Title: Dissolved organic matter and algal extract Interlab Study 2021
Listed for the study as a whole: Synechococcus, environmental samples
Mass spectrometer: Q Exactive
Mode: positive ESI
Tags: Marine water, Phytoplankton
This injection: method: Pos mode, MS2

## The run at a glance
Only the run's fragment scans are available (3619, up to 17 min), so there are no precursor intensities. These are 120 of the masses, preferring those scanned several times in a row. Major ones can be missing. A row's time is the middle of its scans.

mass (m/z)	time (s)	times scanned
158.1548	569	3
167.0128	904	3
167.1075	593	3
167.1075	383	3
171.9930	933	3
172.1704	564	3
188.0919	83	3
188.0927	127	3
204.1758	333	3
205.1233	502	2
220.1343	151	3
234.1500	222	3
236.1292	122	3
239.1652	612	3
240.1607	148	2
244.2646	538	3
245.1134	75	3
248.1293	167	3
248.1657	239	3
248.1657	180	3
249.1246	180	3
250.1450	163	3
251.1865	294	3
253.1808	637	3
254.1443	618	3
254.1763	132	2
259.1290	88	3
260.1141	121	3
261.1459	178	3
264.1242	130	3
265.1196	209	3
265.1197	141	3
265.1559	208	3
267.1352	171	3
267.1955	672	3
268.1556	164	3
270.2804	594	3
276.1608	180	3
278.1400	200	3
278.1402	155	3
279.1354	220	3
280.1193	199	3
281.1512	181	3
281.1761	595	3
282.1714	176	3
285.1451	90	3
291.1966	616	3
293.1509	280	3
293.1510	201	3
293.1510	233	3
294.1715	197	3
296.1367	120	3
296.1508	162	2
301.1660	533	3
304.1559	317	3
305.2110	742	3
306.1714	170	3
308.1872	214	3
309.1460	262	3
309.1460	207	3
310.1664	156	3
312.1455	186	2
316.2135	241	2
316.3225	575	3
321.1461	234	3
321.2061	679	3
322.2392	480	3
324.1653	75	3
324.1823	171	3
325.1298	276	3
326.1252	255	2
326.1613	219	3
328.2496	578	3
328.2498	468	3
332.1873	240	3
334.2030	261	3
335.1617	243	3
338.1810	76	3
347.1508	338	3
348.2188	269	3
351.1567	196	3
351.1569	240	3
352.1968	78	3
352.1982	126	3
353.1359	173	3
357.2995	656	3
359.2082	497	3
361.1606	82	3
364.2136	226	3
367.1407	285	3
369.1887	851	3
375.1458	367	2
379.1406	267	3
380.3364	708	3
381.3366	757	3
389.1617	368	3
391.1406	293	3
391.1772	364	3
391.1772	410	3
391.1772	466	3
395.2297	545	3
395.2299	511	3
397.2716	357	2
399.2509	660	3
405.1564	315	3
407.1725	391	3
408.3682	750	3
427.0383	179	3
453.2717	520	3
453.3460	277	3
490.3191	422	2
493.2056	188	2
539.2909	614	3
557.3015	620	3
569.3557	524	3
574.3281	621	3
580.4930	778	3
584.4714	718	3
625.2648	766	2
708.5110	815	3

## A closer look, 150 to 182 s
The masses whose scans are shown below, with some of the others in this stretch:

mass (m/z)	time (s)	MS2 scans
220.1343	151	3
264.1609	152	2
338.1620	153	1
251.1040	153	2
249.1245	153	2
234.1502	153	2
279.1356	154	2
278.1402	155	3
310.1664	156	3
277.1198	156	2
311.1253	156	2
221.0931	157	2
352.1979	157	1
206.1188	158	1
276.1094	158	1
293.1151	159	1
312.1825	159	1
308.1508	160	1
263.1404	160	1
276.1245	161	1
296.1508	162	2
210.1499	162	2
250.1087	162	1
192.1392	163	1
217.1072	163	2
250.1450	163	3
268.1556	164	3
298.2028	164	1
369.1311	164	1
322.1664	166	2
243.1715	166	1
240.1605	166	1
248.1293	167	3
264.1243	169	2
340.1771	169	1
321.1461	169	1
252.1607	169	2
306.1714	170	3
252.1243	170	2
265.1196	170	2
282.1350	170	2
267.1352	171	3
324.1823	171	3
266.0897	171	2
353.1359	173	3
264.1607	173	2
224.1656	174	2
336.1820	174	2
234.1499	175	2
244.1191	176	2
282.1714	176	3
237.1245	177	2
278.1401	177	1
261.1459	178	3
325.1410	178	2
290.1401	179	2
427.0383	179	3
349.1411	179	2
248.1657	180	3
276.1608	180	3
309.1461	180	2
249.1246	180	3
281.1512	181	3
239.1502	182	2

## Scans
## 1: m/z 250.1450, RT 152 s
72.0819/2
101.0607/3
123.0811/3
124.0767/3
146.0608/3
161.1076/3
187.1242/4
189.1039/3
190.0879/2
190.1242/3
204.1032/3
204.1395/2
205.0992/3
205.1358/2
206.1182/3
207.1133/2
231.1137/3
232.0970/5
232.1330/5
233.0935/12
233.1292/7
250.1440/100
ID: The ion is C14H20NO3+. A better scan would help confirm this.

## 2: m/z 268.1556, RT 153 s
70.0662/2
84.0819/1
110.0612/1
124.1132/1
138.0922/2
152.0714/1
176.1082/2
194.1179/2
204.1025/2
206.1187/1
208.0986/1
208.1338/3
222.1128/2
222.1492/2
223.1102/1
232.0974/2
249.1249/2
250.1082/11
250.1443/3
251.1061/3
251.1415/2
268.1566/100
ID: Best ion formula, uncertain: C14H22NO4+. A better scan would help confirm this. Estimated probability 0.74.
Peak assignments: 70.0662 = C4H8N+ loss of C10H14O4; 84.0819 = C5H10N+ loss of C9H12O4; 110.0612 = C6H8NO+ loss of C8H14O3; 124.1132 = C8H14N+ loss of C6H8O4; 138.0922 = C8H12NO+ loss of C6H10O3; 152.0714 = C8H10NO2+ loss of C6H12O2; 176.1082 = C11H14NO+ loss of C3H8O3; 194.1179 = C11H16NO2+ loss of C3H6O2; 204.1025 = C12H14NO2+; 206.1187 = C12H16NO2+ loss of C2H6O2; 208.0986 = C11H14NO3+ loss of C3H8O; 208.1338 = C12H18NO2+ loss of C2H4O2; 222.1128 = C12H16NO3+ loss of C2H6O; 222.1492 = C13H20NO2+ loss of CH2O2; 250.1443 = C14H20NO3+ loss of H2O; 268.1566 = precursor

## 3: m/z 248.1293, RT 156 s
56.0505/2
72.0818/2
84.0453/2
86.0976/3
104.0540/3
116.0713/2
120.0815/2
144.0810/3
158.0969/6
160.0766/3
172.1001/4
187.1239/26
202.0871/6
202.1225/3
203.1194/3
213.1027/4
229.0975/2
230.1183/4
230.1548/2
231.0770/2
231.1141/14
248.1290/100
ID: Best ion formula, uncertain: C14H18NO3+.

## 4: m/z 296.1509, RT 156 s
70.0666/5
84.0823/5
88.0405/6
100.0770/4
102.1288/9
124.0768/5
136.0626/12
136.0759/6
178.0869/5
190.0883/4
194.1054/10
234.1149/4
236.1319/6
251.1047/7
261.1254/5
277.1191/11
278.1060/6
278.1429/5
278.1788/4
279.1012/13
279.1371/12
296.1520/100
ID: Best ion formula, uncertain: C15H22NO5+. A better scan would help confirm this.

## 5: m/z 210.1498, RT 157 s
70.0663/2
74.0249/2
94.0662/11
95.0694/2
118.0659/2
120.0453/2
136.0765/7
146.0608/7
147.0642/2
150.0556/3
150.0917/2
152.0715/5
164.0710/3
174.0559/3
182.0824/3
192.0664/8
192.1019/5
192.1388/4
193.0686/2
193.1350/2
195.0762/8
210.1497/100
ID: Likely formula C12H19NO2 ([M+H]+, ion C12H20NO2+).

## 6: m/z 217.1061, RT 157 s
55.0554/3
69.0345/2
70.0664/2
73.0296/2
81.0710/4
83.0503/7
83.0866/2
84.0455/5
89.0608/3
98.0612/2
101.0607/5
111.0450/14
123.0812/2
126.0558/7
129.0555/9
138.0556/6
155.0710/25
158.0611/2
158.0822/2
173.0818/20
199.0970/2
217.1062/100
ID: Best ion formula, uncertain: C9H14N4NaO+. The call may need more than this one scan.

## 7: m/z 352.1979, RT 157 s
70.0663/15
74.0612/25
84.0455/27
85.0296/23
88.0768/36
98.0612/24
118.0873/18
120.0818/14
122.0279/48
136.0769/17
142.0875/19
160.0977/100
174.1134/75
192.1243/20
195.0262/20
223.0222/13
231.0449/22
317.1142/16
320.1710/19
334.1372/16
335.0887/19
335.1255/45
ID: Likely formula C15H29NO8 ([M+H]+, ion C15H30NO8+). Estimated probability 0.89.
Peak assignments: 70.0663 = C4H8N+; 74.0612 = C3H8NO+; 84.0455 = C4H6NO+; 85.0296 = C4H5O2+; 88.0768 = C4H10NO+; 98.0612 = C5H8NO+; 118.0873 = C5H12NO2+; 120.0818 = C8H10N+; 136.0769 = C8H10NO+; 142.0875 = C7H12NO2+; 160.0977 = C7H14NO3+ loss of C8H16O5; 174.1134 = C8H16NO3+ loss of C7H14O5; 192.1243 = C8H18NO4+ loss of C7H12O4; 320.1710 = C14H26NO7+ loss of CH4O

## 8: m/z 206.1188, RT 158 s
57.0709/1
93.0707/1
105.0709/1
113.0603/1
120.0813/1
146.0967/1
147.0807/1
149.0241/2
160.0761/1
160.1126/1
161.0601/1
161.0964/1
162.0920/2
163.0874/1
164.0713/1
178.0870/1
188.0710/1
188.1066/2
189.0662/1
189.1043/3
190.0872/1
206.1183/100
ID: Best ion formula, uncertain: C12H16NO2+. Estimated probability 0.52.
Peak assignments: 57.0709 = C4H9+ loss of C8H7NO2; 93.0707 = C7H9+ loss of C5H7NO2; 105.0709 = C8H9+ loss of C4H7NO2; 113.0603 = C6H9O2+ loss of C6H7N; 120.0813 = C8H10N+ loss of C4H6O2; 146.0967 = C10H12N+ loss of C2H4O2; 147.0807 = C10H11O+ loss of C2H5NO; 160.0761 = C10H10NO+ loss of C2H6O; 160.1126 = C11H14N+ loss of CH2O2; 161.0601 = C10H9O2+ loss of C2H7N; 161.0964 = C11H13O+ loss of CH3NO; 162.0920 = C10H12NO+ loss of C2H4O; 164.0713 = C9H10NO2+ loss of C3H6; 178.0870 = C10H12NO2+ loss of C2H4; 190.0872 = C11H12NO2+ loss of CH4; 206.1183 = precursor

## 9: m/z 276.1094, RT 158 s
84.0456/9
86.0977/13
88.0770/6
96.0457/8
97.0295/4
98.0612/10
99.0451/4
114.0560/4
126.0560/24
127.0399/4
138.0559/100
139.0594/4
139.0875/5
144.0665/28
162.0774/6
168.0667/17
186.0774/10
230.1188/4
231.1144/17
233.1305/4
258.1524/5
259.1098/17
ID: Likely N-Acetylmuramic Acid, CC(=O)NC1C(O)OC(CO)C(O)C1OC(C)C(=O)O (C11H19NO8, [M+H-H2O]+). Estimated probability 0.73.
Possible structures (probability): N-Acetylmuramic Acid, CC(=O)NC1C(O)OC(CO)C(O)C1OC(C)C(=O)O as [M+H-H2O]+ 73%; CC(O)=NC1C2OCC(O2)C(O)C1OC(C)C(=O)O as [M+H]+ 13%; other 14%
Peak assignments: 84.0456 = C4H6NO+ loss of C7H12O6; 86.0977 = C5H12N+ loss of C6H6O7; 88.0770 = C4H10NO+ loss of C7H8O6; 96.0457 = C5H6NO+ loss of C6H12O6; 98.0612 = C5H8NO+ loss of C6H10O6; 126.0560 = C6H8NO2+ loss of C5H10O5; 127.0399 = C6H7O3+ loss of C5H11NO4; 138.0559 = C7H8NO2+ loss of C4H10O5; 144.0665 = C6H10NO3+ loss of C5H8O4; 162.0774 = C6H12NO4+ loss of C5H6O3; 168.0667 = C8H10NO3+ loss of C3H8O4; 186.0774 = C8H12NO4+ loss of C3H6O3

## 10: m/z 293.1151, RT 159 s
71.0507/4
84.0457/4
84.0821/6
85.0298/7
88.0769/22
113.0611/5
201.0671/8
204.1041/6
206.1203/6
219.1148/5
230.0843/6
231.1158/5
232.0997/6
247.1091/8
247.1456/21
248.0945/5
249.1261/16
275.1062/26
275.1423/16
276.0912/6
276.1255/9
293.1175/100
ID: Mass differences fit CO2 to 249.1261, CH3NO to 248.0945, CH2O2 to 247.1091, C2H2O3 to 219.1148. Fragments with one fitting formula: 113.0611 C6H9O2+, 88.0769 C4H10NO+, 84.0821 C5H10N+, 84.0457 C4H6NO+. Often a marker: 84.0821 (lysine or pipecolate immonium), 84.0457 (glutamate or glutamine fragment); isomers are possible.

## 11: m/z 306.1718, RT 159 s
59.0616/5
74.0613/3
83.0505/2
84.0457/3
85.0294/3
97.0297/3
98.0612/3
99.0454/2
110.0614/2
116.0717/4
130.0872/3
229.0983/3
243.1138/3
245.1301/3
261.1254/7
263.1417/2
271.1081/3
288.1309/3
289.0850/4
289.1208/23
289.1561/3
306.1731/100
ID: Best ion formula, uncertain: C17H24NO4+. A better scan would help confirm this.

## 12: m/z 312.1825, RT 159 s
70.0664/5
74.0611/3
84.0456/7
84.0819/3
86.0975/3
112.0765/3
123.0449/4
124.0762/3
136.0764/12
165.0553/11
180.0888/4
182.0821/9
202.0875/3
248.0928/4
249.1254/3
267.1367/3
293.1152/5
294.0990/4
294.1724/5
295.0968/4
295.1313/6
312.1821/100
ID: Best ion formula, uncertain: C16H26NO5+. Estimated probability 0.72.
Peak assignments: 70.0664 = C4H8N+; 74.0611 = C3H8NO+; 84.0456 = C4H6NO+; 84.0819 = C5H10N+; 86.0975 = C5H12N+; 112.0765 = C6H10NO+; 123.0449 = C7H7O2+ loss of C9H19NO3; 124.0762 = C7H10NO+ loss of C9H16O4; 136.0764 = C8H10NO+ loss of C8H16O4; 165.0553 = C9H9O3+ loss of C7H17NO2; 182.0821 = C9H12NO3+ loss of C7H14O2; 294.1724 = C16H24NO4+ loss of H2O; 312.1821 = precursor

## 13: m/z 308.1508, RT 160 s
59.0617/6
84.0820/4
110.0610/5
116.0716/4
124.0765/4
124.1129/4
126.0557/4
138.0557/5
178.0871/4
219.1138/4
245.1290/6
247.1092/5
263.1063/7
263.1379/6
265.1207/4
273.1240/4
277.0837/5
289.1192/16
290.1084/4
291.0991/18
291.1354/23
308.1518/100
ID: Best ion formula, uncertain: C16H22NO5+. The call may need more than this one scan.

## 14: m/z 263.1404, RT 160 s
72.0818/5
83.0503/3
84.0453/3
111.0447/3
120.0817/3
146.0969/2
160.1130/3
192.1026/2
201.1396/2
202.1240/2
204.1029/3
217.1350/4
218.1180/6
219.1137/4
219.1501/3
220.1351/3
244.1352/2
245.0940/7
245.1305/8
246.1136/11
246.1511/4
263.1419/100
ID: The ion is C14H19N2O3+. Estimated probability 0.99.
Peak assignments: 72.0818 = C4H10N+ loss of C10H9NO3; 83.0503 = C5H7O+ loss of C9H12N2O2; 84.0453 = C4H6NO+ loss of C10H13NO2; 111.0447 = C6H7O2+ loss of C8H12N2O; 120.0817 = C8H10N+ loss of C6H9NO3; 146.0969 = C10H12N+ loss of C4H7NO3; 160.1130 = C11H14N+ loss of C3H5NO3; 192.1026 = C11H14NO2+ loss of C3H5NO; 201.1396 = C13H17N2+ loss of CH2O3; 202.1240 = C13H16NO+ loss of CH3NO2; 204.1029 = C12H14NO2+ loss of C2H5NO; 217.1350 = C13H17N2O+ loss of CH2O2; 218.1180 = C13H16NO2+ loss of CH3NO; 219.1137 = C12H15N2O2+ loss of C2H4O; 219.1501 = C13H19N2O+ loss of CO2; 220.1351 = C13H18NO2+ loss of HNCO; 245.1305 = C14H17N2O2+ loss of H2O; 246.1136 = C14H16NO3+ loss of NH3; 263.1419 = precursor

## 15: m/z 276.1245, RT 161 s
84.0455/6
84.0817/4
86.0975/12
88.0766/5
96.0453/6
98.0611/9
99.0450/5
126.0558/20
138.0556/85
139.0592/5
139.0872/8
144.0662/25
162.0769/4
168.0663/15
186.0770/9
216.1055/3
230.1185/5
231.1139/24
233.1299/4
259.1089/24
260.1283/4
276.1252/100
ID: The ion is C15H18NO4+. Estimated probability 0.99.
Peak assignments: 84.0455 = C4H6NO+ loss of C11H12O3; 84.0817 = C5H10N+ loss of C10H8O4; 86.0975 = C5H12N+ loss of C10H6O4; 88.0766 = C4H10NO+ loss of C11H8O3; 96.0453 = C5H6NO+ loss of C10H12O3; 98.0611 = C5H8NO+ loss of C10H10O3; 99.0450 = C5H7O2+ loss of C10H11NO2; 126.0558 = C6H8NO2+ loss of C9H10O2; 138.0556 = C7H8NO2+ loss of C8H10O2; 144.0662 = C6H10NO3+ loss of C9H8O; 162.0769 = C6H12NO4+ loss of C9H6; 168.0663 = C8H10NO3+ loss of C7H8O; 186.0770 = C8H12NO4+ loss of C7H6; 230.1185 = C14H16NO2+ loss of CH2O2; 276.1252 = precursor

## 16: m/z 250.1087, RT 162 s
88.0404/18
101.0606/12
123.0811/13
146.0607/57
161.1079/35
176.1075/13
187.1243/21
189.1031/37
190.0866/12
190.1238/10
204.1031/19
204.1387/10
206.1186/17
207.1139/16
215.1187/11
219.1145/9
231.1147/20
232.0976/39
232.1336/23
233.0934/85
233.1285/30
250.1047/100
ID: Best ion formula, uncertain: C13H16NO4+.

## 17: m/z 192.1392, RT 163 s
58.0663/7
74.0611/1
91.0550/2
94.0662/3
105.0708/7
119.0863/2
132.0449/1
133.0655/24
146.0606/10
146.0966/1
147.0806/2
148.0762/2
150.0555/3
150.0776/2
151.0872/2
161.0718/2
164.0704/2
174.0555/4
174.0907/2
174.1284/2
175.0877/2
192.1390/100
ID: Appears at about the same time as scan 5, and together they fit one molecule, C12H19NO2, as [M+H]+ there and [M+H-H2O]+ here. From this scan alone: [M]+ of C12H18NO; a weak lead is (4-acetylphenyl)methyl-trimethylazanium, CC(=O)c1ccc(C[N+](C)(C)C)cc1 or something close to it. Estimated probability 0.52.
Possible structures for C12H18NO [M]+ (probability): (4-acetylphenyl)methyl-trimethylazanium, CC(=O)c1ccc(C[N+](C)(C)C)cc1 41%; other 59%
Peak assignments: 58.0663 = C3H8N+ loss of C9H10O; 74.0611 = C3H8NO+ loss of C9H10; 91.0550 = C7H7+ loss of C5H11NO; 94.0662 = C6H8N+ loss of C6H10O; 105.0708 = C8H9+ loss of C4H9NO; 119.0863 = C9H11+ loss of C3H7NO; 133.0655 = C9H9O+ loss of C3H9N; 146.0966 = C10H12N+ loss of C2H6O; 147.0806 = C10H11O+ loss of C2H7N; 148.0762 = C9H10NO+ loss of C3H8; 174.1284 = C12H16N+ loss of H2O; 192.1390 = precursor

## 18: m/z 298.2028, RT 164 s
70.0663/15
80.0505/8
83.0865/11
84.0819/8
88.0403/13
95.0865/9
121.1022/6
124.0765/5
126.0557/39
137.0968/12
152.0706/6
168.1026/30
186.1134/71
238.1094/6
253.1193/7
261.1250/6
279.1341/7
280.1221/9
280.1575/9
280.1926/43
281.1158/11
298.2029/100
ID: Likely formula C16H27NO4 ([M+H]+, ion C16H28NO4+). Estimated probability 0.77.
Peak assignments: 70.0663 = C4H8N+; 80.0505 = C5H6N+; 83.0865 = C6H11+; 84.0819 = C5H10N+; 88.0403 = C3H6NO2+; 95.0865 = C7H11+; 124.0765 = C7H10NO+ loss of C9H18O3; 126.0557 = C6H8NO2+ loss of C10H20O2; 137.0968 = C9H13O+ loss of C7H15NO3; 152.0706 = C8H10NO2+ loss of C8H18O2; 168.1026 = C9H14NO2+ loss of C7H14O2; 186.1134 = C9H16NO3+ loss of C7H12O; 280.1926 = C16H26NO3+ loss of H2O; 298.2029 = precursor

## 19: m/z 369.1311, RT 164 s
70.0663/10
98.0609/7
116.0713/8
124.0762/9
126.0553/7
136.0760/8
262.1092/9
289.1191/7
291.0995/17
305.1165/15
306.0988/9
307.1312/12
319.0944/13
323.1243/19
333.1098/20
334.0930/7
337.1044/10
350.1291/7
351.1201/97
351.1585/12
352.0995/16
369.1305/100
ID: The ion is C16H21N2O8+. Estimated probability 0.91.
Peak assignments: 70.0663 = C4H8N+; 98.0609 = C5H8NO+; 116.0713 = C5H10NO2+; 124.0762 = C7H10NO+; 126.0553 = C6H8NO2+; 136.0760 = C8H10NO+; 262.1092 = C14H16NO4+ loss of C2H5NO4; 289.1191 = C15H17N2O4+ loss of CH4O4; 291.0995 = C14H15N2O5+ loss of C2H6O3; 305.1165 = C15H17N2O5+ loss of CH2O2 + H2O; 306.0988 = C15H16NO6+ loss of CH5NO2; 307.1312 = C15H19N2O5+ loss of CH2O3; 319.0944 = C15H15N2O6+; 323.1243 = C15H19N2O6+ loss of CH2O2; 333.1098 = C16H17N2O6+ loss of 2 H2O; 334.0930 = C16H16NO7+ loss of H2O + NH3; 337.1044 = C15H17N2O7+ loss of CH4O; 351.1201 = C16H19N2O7+ loss of H2O; 369.1305 = precursor

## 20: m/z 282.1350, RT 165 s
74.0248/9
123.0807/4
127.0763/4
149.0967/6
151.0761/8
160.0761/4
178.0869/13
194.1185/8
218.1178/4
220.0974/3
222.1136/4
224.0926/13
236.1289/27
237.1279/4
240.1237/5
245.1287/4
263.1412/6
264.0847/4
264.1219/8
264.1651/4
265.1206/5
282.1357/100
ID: Likely formula C14H19NO5 ([M+H]+, ion C14H20NO5+). Estimated probability 0.90.
Possible structures for C14H19NO5 [M+H]+ (probability): CC(=O)C=CC=C(C)C1CNC(C(=O)O)C1CC(=O)O (in silico) 22%; other 78%
Peak assignments: 74.0248 = C2H4NO2+; 127.0763 = C7H11O2+ loss of C7H9NO3; 149.0967 = C10H13O+ loss of C4H7NO4; 151.0761 = C9H11O2+ loss of C5H9NO3; 160.0761 = C10H10NO+ loss of C4H10O4; 178.0869 = C10H12NO2+ loss of C4H8O3; 194.1185 = C11H16NO2+ loss of C3H4O3; 218.1178 = C13H16NO2+ loss of CH2O2 + H2O; 220.0974 = C12H14NO3+ loss of C2H6O2; 222.1136 = C12H16NO3+ loss of C2H4O2; 224.0926 = C11H14NO4+ loss of C3H6O; 236.1289 = C13H18NO3+ loss of CH2O2; 240.1237 = C12H18NO4+ loss of C2H2O; 282.1357 = precursor

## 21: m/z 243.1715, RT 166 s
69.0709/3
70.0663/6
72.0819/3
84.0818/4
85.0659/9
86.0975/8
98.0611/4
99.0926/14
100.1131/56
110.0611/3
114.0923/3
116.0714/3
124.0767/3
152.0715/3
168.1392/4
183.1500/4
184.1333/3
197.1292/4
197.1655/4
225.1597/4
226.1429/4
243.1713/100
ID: The ion is C12H23N2O3+. Estimated probability 1.00.
Peak assignments: 69.0709 = C5H9+ loss of C7H14N2O3; 70.0663 = C4H8N+ loss of C8H15NO3; 72.0819 = C4H10N+ loss of C8H13NO3; 84.0818 = C5H10N+ loss of C7H13NO3; 85.0659 = C5H9O+ loss of C7H14N2O2; 86.0975 = C5H12N+ loss of C7H11NO3; 98.0611 = C5H8NO+ loss of C7H15NO2; 99.0926 = C5H11N2+ loss of C7H12O3; 100.1131 = C6H14N+ loss of C6H9NO3; 110.0611 = C6H8NO+ loss of C6H15NO2; 114.0923 = C6H12NO+ loss of C6H11NO2; 116.0714 = C5H10NO2+ loss of C7H13NO; 124.0767 = C7H10NO+ loss of C5H13NO2; 168.1392 = C10H18NO+ loss of C2H5NO2; 183.1500 = C10H19N2O+ loss of C2H4O2; 197.1292 = C10H17N2O2+ loss of C2H6O; 197.1655 = C11H21N2O+ loss of CH2O2; 243.1713 = precursor

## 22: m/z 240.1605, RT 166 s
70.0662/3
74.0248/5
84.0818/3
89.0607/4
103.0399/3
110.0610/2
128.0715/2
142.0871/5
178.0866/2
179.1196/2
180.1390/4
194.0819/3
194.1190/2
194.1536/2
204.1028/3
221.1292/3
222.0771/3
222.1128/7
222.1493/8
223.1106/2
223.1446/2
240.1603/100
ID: The ion is C13H22NO3+. Estimated probability 0.99.
Peak assignments: 70.0662 = C4H8N+ loss of C9H14O3; 74.0248 = C2H4NO2+ loss of C11H18O; 84.0818 = C5H10N+ loss of C8H12O3; 103.0399 = C4H7O3+ loss of C9H15N; 110.0610 = C6H8NO+ loss of C7H14O2; 128.0715 = C6H10NO2+ loss of C7H12O; 142.0871 = C7H12NO2+ loss of C6H10O; 178.0866 = C10H12NO2+; 180.1390 = C11H18NO+ loss of C2H4O2; 194.1190 = C11H16NO2+ loss of C2H6O; 222.1493 = C13H20NO2+ loss of H2O; 240.1603 = precursor

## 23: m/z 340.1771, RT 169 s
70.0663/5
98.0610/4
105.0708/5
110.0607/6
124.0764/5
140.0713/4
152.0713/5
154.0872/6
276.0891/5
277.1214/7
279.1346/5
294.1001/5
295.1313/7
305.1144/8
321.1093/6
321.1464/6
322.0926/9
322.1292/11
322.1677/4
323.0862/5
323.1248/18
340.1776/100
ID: Best ion formula, uncertain: C17H26NO6+.

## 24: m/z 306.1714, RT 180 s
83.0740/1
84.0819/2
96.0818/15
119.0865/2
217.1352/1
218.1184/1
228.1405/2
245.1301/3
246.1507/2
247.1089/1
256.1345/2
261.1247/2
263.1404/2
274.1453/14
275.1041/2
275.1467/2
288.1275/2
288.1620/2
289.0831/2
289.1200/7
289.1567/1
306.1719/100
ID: Best ion formula, uncertain: C17H24NO4+. A better scan would help confirm this. Estimated probability 0.79.
Peak assignments: 84.0819 = C5H10N+; 96.0818 = C6H10N+; 119.0865 = C9H11+ loss of C8H13NO4; 218.1184 = C13H16NO2+ loss of C4H8O2; 228.1405 = C15H18NO+ loss of C2H6O3; 246.1507 = C15H20NO2+ loss of C2H4O2; 256.1345 = C16H18NO2+; 274.1453 = C16H20NO3+ loss of CH4O; 288.1620 = C17H22NO3+ loss of H2O; 306.1719 = precursor

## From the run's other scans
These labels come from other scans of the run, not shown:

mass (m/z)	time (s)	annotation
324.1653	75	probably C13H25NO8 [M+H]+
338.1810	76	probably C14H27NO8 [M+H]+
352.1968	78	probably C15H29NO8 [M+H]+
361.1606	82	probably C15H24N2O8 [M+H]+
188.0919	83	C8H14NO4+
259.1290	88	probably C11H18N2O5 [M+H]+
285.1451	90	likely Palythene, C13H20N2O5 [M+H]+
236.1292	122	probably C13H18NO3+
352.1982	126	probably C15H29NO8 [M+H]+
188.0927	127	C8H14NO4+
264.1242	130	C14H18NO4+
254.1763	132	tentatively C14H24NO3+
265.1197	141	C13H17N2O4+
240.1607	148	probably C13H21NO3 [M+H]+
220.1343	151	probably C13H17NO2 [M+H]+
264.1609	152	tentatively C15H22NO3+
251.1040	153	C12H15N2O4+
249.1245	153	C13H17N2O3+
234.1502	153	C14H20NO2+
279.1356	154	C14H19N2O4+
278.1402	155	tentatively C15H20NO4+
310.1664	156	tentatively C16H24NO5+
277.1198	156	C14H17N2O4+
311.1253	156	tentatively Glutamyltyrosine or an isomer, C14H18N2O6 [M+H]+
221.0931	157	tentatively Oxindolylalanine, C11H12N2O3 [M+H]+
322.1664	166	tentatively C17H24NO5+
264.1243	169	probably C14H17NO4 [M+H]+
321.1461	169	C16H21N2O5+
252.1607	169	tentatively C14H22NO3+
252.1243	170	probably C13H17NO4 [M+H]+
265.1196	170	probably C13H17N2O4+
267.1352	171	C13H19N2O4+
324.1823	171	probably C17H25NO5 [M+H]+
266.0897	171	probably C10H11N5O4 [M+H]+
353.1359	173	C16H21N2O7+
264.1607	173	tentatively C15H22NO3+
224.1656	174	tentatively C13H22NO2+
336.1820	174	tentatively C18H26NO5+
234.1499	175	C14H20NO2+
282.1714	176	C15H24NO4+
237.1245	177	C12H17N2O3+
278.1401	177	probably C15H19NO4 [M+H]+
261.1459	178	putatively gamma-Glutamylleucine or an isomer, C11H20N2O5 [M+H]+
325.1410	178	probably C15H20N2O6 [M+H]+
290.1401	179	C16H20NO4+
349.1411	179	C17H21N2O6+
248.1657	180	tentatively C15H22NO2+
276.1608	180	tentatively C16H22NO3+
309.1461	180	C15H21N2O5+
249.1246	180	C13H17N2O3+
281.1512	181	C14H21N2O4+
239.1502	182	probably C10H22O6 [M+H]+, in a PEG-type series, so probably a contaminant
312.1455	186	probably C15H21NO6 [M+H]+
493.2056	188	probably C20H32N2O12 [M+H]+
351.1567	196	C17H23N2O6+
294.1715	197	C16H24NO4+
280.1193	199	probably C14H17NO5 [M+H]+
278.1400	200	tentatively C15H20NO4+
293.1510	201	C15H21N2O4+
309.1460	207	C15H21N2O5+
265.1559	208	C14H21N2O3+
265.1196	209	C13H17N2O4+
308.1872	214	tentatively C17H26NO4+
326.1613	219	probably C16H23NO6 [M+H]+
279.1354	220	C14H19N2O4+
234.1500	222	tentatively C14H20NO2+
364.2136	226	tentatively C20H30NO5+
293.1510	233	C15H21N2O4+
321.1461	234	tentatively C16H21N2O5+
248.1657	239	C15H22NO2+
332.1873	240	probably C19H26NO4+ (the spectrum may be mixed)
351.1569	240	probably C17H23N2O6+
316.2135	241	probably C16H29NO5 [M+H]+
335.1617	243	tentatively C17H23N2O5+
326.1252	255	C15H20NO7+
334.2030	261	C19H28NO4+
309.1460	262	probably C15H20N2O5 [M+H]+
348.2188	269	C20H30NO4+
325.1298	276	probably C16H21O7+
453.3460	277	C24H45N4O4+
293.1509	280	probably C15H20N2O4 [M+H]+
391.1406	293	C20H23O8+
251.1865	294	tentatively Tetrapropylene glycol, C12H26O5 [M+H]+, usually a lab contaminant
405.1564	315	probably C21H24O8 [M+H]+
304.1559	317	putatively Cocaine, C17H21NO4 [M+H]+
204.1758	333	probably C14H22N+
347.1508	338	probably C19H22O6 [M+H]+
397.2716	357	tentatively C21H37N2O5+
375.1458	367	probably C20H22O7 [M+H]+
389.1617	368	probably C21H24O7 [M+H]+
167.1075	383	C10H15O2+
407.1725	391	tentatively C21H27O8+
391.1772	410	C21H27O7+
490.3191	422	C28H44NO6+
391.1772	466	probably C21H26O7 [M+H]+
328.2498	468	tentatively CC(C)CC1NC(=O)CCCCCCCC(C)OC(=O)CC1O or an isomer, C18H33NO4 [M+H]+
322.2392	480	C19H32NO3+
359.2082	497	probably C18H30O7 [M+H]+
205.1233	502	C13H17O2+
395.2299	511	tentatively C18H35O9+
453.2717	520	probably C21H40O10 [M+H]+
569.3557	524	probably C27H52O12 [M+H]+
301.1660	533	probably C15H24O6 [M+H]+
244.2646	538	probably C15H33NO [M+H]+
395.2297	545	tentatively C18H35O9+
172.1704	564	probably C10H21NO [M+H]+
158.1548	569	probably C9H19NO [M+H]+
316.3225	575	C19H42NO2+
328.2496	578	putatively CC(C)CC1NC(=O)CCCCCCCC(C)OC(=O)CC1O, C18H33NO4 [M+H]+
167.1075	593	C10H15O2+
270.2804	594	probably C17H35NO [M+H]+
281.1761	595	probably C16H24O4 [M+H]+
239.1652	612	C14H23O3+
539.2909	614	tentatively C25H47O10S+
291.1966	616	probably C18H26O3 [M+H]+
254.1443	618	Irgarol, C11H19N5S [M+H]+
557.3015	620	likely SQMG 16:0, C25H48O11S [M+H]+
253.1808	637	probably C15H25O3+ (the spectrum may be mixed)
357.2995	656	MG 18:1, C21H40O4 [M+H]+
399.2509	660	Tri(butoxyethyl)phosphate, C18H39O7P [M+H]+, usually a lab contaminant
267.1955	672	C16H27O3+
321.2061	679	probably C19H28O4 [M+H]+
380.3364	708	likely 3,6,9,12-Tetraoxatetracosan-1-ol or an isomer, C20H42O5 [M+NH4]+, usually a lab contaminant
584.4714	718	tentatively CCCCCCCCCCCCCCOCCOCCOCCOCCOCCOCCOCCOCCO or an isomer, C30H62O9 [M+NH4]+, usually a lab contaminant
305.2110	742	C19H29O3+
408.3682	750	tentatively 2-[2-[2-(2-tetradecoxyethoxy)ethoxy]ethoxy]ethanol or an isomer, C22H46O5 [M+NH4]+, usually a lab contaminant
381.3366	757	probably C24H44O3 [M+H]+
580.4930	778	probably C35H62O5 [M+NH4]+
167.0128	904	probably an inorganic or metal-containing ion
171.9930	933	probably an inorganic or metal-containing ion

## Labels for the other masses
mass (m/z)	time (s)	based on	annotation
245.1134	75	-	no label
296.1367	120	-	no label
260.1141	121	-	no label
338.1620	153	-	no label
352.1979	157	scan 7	probably C15H29NO8 [M+H]+
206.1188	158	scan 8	tentatively C12H16NO2+
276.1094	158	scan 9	likely N-Acetylmuramic Acid, C11H19NO8 [M+H-H2O]+
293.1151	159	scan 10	no label
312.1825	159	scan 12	tentatively C16H26NO5+
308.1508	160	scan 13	tentatively C16H22NO5+
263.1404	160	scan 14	C14H19N2O3+
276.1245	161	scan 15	C15H18NO4+
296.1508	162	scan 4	tentatively C15H22NO5+
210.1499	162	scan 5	probably C12H19NO2 [M+H]+
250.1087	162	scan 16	tentatively C13H16NO4+
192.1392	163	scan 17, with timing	tentatively (4-acetylphenyl)methyl-trimethylazanium or an isomer, C12H18NO [M]+, though it may just be [M+H-H2O]+ of the molecule that gives 210.1499 (C12H19NO2)
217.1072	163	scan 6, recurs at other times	tentatively C9H14N4NaO+ (perhaps background, or a peak's tail)
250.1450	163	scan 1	probably C14H20NO3+
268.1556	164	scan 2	tentatively C14H22NO4+
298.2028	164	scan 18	probably C16H27NO4 [M+H]+
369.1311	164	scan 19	C16H21N2O8+
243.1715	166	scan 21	C12H23N2O3+
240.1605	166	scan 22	C13H22NO3+
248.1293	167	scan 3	tentatively C14H18NO3+
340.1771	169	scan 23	tentatively C17H26NO6+
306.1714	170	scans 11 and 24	tentatively C17H24NO4+
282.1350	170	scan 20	probably C14H19NO5 [M+H]+
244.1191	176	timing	probably [M+H-NH3]+ of the molecule that gives 261.1459 (putatively gamma-Glutamylleucine or an isomer)
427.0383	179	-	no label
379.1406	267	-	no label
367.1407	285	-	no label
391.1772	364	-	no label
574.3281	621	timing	probably [M+NH4]+ of the molecule that gives 557.3015 (likely SQMG 16:0)
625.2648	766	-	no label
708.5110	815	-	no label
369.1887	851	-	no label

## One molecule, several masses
- At 178 s, 2 masses probably come from one molecule, putatively gamma-Glutamylleucine or an isomer (C11H20N2O5): 261.1459 [M+H]+ and 244.1191 [M+H-NH3]+.
- At 620 s, 2 masses probably come from one molecule, likely SQMG 16:0 (C25H48O11S): 557.3015 [M+H]+ and 574.3281 [M+NH4]+.